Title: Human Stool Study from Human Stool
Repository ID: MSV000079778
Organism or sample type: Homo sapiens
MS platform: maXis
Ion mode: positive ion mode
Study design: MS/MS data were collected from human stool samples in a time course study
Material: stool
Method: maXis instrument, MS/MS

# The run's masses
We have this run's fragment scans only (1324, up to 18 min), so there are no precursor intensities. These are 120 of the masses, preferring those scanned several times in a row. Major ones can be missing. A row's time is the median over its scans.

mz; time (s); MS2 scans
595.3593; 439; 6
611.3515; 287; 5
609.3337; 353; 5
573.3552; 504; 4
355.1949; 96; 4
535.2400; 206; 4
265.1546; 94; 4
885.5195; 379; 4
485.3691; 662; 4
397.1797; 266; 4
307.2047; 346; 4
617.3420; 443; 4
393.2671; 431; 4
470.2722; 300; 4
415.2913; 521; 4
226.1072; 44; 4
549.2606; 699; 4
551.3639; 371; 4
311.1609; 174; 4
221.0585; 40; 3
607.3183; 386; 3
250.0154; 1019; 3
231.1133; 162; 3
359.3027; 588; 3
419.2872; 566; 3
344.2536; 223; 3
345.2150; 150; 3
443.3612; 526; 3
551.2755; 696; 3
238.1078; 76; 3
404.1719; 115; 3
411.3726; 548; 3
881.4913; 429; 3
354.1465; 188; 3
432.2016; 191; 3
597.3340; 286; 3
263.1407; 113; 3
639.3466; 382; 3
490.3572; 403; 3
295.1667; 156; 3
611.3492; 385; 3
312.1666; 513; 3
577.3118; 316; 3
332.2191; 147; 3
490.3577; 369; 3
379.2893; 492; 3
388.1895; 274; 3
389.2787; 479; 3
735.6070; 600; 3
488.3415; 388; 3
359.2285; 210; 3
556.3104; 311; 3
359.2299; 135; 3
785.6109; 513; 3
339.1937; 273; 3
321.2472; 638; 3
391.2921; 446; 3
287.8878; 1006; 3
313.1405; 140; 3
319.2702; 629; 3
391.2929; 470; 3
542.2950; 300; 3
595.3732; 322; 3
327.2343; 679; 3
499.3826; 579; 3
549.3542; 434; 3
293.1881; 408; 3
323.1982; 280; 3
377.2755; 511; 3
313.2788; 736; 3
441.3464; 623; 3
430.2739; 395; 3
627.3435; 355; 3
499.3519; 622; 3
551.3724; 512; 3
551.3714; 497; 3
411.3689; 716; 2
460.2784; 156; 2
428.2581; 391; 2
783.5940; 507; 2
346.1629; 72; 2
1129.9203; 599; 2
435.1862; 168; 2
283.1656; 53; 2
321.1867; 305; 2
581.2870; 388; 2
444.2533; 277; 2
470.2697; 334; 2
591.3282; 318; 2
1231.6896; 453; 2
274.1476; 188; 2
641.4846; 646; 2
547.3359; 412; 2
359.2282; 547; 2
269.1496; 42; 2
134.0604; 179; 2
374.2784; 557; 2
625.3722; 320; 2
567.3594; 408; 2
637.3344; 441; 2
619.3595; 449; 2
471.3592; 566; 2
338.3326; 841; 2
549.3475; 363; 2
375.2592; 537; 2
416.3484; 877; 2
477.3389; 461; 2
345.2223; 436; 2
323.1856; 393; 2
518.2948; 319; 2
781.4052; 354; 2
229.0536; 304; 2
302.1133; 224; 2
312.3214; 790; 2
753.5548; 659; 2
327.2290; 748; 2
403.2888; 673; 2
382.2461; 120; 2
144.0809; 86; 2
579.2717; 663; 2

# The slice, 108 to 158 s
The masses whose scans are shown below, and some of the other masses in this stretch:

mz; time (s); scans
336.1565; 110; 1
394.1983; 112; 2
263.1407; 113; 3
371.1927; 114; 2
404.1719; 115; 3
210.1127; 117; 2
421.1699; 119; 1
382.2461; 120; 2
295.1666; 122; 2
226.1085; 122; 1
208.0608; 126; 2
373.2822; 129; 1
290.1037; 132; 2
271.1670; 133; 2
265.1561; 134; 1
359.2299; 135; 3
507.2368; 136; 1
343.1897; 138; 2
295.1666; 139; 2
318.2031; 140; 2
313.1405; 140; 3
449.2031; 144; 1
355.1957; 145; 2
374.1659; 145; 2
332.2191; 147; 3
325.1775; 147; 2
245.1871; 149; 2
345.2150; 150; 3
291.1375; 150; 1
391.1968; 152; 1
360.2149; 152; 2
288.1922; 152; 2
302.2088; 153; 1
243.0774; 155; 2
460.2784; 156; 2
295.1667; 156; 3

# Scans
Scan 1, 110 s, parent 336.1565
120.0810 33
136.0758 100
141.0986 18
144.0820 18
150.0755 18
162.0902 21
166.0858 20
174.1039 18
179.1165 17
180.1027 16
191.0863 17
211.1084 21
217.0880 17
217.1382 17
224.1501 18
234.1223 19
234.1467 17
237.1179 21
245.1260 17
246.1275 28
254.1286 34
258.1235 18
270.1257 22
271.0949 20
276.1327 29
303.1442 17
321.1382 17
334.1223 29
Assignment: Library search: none. Ranked ion formulas (unconfirmed): C14H27NO6P+, score 0.65; C16H22N3O5+, score 0.35. The first would be C14H26NO6P as [M+H]+. Mass differences fit C6H10O5 to 174.1039.

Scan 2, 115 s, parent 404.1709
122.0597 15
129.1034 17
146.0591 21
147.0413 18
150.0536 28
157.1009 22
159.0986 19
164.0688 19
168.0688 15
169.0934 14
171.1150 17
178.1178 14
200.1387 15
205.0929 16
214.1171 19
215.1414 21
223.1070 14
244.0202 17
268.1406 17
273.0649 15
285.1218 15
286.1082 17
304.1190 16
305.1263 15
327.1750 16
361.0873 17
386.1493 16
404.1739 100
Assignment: Ion formula probably C21H26NO7+. This scan alone may not settle the call. Confidence 0.71.

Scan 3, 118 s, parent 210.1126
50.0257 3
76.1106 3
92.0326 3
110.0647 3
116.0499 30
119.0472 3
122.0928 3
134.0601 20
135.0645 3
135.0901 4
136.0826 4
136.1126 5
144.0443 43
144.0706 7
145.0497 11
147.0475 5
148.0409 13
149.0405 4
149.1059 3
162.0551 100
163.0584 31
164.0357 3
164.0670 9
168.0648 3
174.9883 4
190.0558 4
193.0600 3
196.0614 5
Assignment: The ion is C11H16NO3+. Confidence 0.99.

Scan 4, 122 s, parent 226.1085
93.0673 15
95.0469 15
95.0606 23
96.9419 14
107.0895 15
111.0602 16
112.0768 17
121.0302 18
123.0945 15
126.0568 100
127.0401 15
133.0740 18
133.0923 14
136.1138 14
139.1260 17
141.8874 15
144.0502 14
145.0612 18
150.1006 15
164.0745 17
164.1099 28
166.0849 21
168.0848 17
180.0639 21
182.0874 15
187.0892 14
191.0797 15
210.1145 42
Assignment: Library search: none. Ranked ion formulas (unconfirmed): C11H16NO4+, score 0.21. Low-mass fragments fit 136.1138 C9H14N+, 126.0568 C6H8NO2+.

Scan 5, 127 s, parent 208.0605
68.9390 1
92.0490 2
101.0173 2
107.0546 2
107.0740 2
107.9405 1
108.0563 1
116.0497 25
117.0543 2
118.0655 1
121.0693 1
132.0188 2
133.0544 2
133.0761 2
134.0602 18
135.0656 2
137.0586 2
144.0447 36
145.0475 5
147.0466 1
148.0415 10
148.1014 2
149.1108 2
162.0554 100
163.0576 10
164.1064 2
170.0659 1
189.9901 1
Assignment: Likely formula C10H9NO4 ([M+H]+, ion C10H10NO4+). Confidence 0.98. Likely class: Indoles and derivatives.
Chance of each structure for C10H9NO4 [M+H]+: 2-(7-hydroxy-2-oxo-1,3-dihydroindol-3-yl)acetic acid, O=C(O)CC1C(=O)Nc2c(O)cccc21 (0.14); 2-(6-hydroxy-2-oxo-1,3-dihydroindol-3-yl)acetic acid, O=C(O)CC1C(=O)Nc2cc(O)ccc21 (0.05); 2-(5-hydroxy-2-oxo-1,3-dihydroindol-3-yl)acetic acid, O=C(O)CC1C(=O)Nc2ccc(O)cc21 (in silico) (0.03); not listed (0.78)

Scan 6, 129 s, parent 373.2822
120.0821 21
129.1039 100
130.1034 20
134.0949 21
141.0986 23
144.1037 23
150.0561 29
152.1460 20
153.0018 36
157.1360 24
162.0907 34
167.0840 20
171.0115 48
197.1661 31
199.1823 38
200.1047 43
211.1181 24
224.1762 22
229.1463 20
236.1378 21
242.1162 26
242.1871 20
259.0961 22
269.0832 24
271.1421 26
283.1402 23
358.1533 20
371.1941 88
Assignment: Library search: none. Formula: undetermined. Low-mass fragments fit 144.1037 C7H14NO2+, 129.1039 C6H13N2O+.

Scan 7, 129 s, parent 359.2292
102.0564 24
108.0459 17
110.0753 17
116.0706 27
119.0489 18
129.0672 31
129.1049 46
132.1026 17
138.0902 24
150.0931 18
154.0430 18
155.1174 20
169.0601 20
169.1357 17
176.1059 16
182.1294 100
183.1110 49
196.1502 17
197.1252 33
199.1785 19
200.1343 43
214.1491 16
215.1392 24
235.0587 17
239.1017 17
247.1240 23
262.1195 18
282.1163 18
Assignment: Ion formula probably C16H31N4O5+. This ion alone may not settle the call. Confidence 0.70.

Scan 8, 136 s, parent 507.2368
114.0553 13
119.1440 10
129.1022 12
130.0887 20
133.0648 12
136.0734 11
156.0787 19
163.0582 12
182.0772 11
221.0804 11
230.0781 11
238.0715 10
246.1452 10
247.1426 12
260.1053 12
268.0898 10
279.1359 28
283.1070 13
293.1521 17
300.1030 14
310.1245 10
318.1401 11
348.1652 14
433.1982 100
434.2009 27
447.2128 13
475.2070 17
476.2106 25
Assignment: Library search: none. Formula: undetermined. Mass differences fit CH4O to 475.2070, C2H4O2 to 447.2128.

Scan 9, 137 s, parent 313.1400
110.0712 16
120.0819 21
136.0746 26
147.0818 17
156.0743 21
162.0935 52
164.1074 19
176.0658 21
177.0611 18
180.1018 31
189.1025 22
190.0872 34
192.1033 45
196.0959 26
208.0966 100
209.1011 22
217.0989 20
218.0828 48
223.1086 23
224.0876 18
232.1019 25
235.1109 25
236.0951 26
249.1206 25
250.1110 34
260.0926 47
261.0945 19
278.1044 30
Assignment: Ion formula probably C14H21N2O6+. This scan alone may not settle the call. Confidence 0.77.

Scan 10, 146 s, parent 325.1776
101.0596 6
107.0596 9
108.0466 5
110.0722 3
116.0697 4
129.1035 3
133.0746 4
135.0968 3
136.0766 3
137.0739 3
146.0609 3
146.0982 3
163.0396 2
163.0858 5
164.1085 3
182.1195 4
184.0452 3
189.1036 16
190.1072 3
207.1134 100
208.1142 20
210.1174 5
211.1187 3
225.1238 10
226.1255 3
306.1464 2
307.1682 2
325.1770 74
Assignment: Ion formula probably C16H25N2O5+. Confidence 0.84.

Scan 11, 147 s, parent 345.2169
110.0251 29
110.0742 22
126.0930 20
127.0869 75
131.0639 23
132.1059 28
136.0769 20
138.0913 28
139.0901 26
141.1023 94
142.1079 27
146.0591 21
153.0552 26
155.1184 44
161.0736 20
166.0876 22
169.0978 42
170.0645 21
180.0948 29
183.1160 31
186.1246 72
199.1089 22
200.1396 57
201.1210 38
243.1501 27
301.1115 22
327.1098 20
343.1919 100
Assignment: Likely formula C15H28N4O5 ([M+H]+, ion C15H29N4O5+). This scan alone may not settle the call. Confidence 0.84.

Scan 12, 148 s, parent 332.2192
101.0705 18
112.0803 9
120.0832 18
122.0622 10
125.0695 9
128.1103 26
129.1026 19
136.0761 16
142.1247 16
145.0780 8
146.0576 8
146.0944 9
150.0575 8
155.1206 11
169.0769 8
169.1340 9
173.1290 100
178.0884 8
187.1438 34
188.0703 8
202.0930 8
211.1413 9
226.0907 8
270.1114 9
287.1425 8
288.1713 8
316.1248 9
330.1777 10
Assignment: Likely formula C15H29N3O5 ([M+H]+, ion C15H30N3O5+). Confidence 0.93. Likely class: Carboxylic acids and derivatives. This scan alone may not settle the call.

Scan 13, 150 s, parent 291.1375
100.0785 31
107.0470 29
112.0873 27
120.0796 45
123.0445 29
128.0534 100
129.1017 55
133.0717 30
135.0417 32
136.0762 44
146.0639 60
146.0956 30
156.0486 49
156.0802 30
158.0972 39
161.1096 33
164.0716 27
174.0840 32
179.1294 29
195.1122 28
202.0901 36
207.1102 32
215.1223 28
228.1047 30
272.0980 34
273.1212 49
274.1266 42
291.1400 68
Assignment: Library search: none. Ranked ion formulas (unconfirmed): C12H23N2O4S+, score 0.09.

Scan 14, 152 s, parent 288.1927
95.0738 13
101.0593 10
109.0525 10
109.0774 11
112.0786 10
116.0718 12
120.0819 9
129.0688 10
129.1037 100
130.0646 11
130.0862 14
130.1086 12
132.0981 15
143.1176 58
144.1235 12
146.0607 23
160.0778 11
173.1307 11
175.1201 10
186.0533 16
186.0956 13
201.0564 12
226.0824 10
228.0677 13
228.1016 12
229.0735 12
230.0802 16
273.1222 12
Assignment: Ion formula probably C13H26N3O4+. Confidence 0.59.
Chance of each structure for C13H25N3O4 [M+H]+: Val-Gly-Ile, CCC(C)C(NC(=O)CNC(=O)C(N)C(C)C)C(=O)O (0.05); Gly-Ile-Val, CCC(C)C(NC(=O)CN)C(=O)NC(C(=O)O)C(C)C (0.04); Gly-Val-Ile, CCC(C)C(NC(=O)C(NC(=O)CN)C(C)C)C(=O)O (0.03); not listed (0.88)

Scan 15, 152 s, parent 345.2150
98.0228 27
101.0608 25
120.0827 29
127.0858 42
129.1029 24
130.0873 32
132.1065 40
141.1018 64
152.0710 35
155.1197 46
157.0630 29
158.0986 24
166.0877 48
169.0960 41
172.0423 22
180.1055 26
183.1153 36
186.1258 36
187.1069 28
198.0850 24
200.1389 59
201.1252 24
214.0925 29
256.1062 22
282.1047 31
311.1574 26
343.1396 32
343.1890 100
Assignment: Likely formula C15H28N4O5 ([M+H]+, ion C15H29N4O5+). This scan alone may not settle the call. Confidence 0.88.

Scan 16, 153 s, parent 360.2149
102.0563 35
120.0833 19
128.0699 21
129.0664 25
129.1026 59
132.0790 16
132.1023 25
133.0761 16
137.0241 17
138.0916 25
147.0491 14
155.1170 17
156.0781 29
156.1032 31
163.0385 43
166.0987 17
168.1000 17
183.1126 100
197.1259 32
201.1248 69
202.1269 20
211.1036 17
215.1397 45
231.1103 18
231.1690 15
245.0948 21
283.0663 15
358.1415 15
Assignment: Likely formula C16H29N3O6 ([M+H]+, ion C16H30N3O6+). This scan alone may not settle the call. Confidence 0.85.

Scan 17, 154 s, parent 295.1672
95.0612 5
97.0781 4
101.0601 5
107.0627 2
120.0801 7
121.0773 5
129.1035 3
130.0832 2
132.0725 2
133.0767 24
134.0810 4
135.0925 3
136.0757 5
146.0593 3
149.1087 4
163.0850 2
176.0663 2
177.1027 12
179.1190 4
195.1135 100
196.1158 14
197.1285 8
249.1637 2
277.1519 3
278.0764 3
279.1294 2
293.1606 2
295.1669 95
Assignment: Ion formula probably C15H23N2O4+. Confidence 0.61.

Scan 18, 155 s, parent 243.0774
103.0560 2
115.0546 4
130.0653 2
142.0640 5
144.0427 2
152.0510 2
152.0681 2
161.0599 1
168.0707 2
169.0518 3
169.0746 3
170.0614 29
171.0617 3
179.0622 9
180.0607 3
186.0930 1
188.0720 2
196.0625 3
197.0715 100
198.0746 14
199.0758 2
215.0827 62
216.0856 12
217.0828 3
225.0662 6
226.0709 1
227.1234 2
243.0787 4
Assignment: Likely formula C13H10N2O3 ([M+H]+, ion C13H11N2O3+). Confidence 0.99.
Chance of each structure for C13H10N2O3 [M+H]+: Cc1nc(C(=O)O)cc2c1[nH]c1ccc(O)cc12 (in silico) (0.08); 5-(6-hydroxy-1H-indol-3-yl)-1H-pyrrole-2-carboxylic acid, O=C(O)c1ccc(-c2c[nH]c3cc(O)ccc23)[nH]1 (0.04); Cc1nc(C(=O)O)cc2c1[nH]c1cc(O)ccc12 (in silico) (0.03); 5-(4-hydroxy-1H-indol-3-yl)-1H-pyrrole-2-carboxylic acid, O=C(O)c1ccc(-c2c[nH]c3cccc(O)c23)[nH]1 (0.03); not listed (0.82)

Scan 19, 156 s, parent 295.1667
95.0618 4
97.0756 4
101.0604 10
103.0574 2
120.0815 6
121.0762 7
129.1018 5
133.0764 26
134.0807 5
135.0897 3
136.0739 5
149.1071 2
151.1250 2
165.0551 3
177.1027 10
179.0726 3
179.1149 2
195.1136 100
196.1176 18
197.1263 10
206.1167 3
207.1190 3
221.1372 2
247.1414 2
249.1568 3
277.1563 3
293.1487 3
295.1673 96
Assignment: Ion formula probably C15H23N2O4+. Confidence 0.61.

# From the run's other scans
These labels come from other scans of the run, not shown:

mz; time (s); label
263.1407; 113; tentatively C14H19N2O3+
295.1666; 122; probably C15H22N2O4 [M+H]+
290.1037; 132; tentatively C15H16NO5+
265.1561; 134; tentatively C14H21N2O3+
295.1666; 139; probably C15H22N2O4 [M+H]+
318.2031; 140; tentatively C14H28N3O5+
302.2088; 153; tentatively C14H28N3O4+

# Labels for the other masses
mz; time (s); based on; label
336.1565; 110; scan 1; unlabelled
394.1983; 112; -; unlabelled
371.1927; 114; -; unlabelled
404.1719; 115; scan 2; tentatively C21H26NO7+
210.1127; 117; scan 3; C11H16NO3+
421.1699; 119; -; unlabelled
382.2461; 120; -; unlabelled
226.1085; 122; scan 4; unlabelled
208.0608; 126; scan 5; probably C10H9NO4 [M+H]+
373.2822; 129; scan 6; unlabelled
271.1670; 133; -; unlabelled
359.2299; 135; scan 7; tentatively C16H31N4O5+
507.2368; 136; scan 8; unlabelled
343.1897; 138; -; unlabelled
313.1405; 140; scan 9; tentatively C14H21N2O6+
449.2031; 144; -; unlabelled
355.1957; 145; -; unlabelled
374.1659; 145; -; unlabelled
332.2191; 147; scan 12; probably C15H29N3O5 [M+H]+
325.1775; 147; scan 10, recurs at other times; tentatively C16H25N2O5+ (perhaps background, or a peak's tail)
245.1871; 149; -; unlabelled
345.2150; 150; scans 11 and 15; probably C15H28N4O5 [M+H]+
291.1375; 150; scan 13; unlabelled
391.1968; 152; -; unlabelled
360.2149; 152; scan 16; probably C16H29N3O6 [M+H]+
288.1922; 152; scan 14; tentatively C13H26N3O4+
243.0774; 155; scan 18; probably C13H10N2O3 [M+H]+
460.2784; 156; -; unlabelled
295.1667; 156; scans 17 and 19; tentatively C15H23N2O4+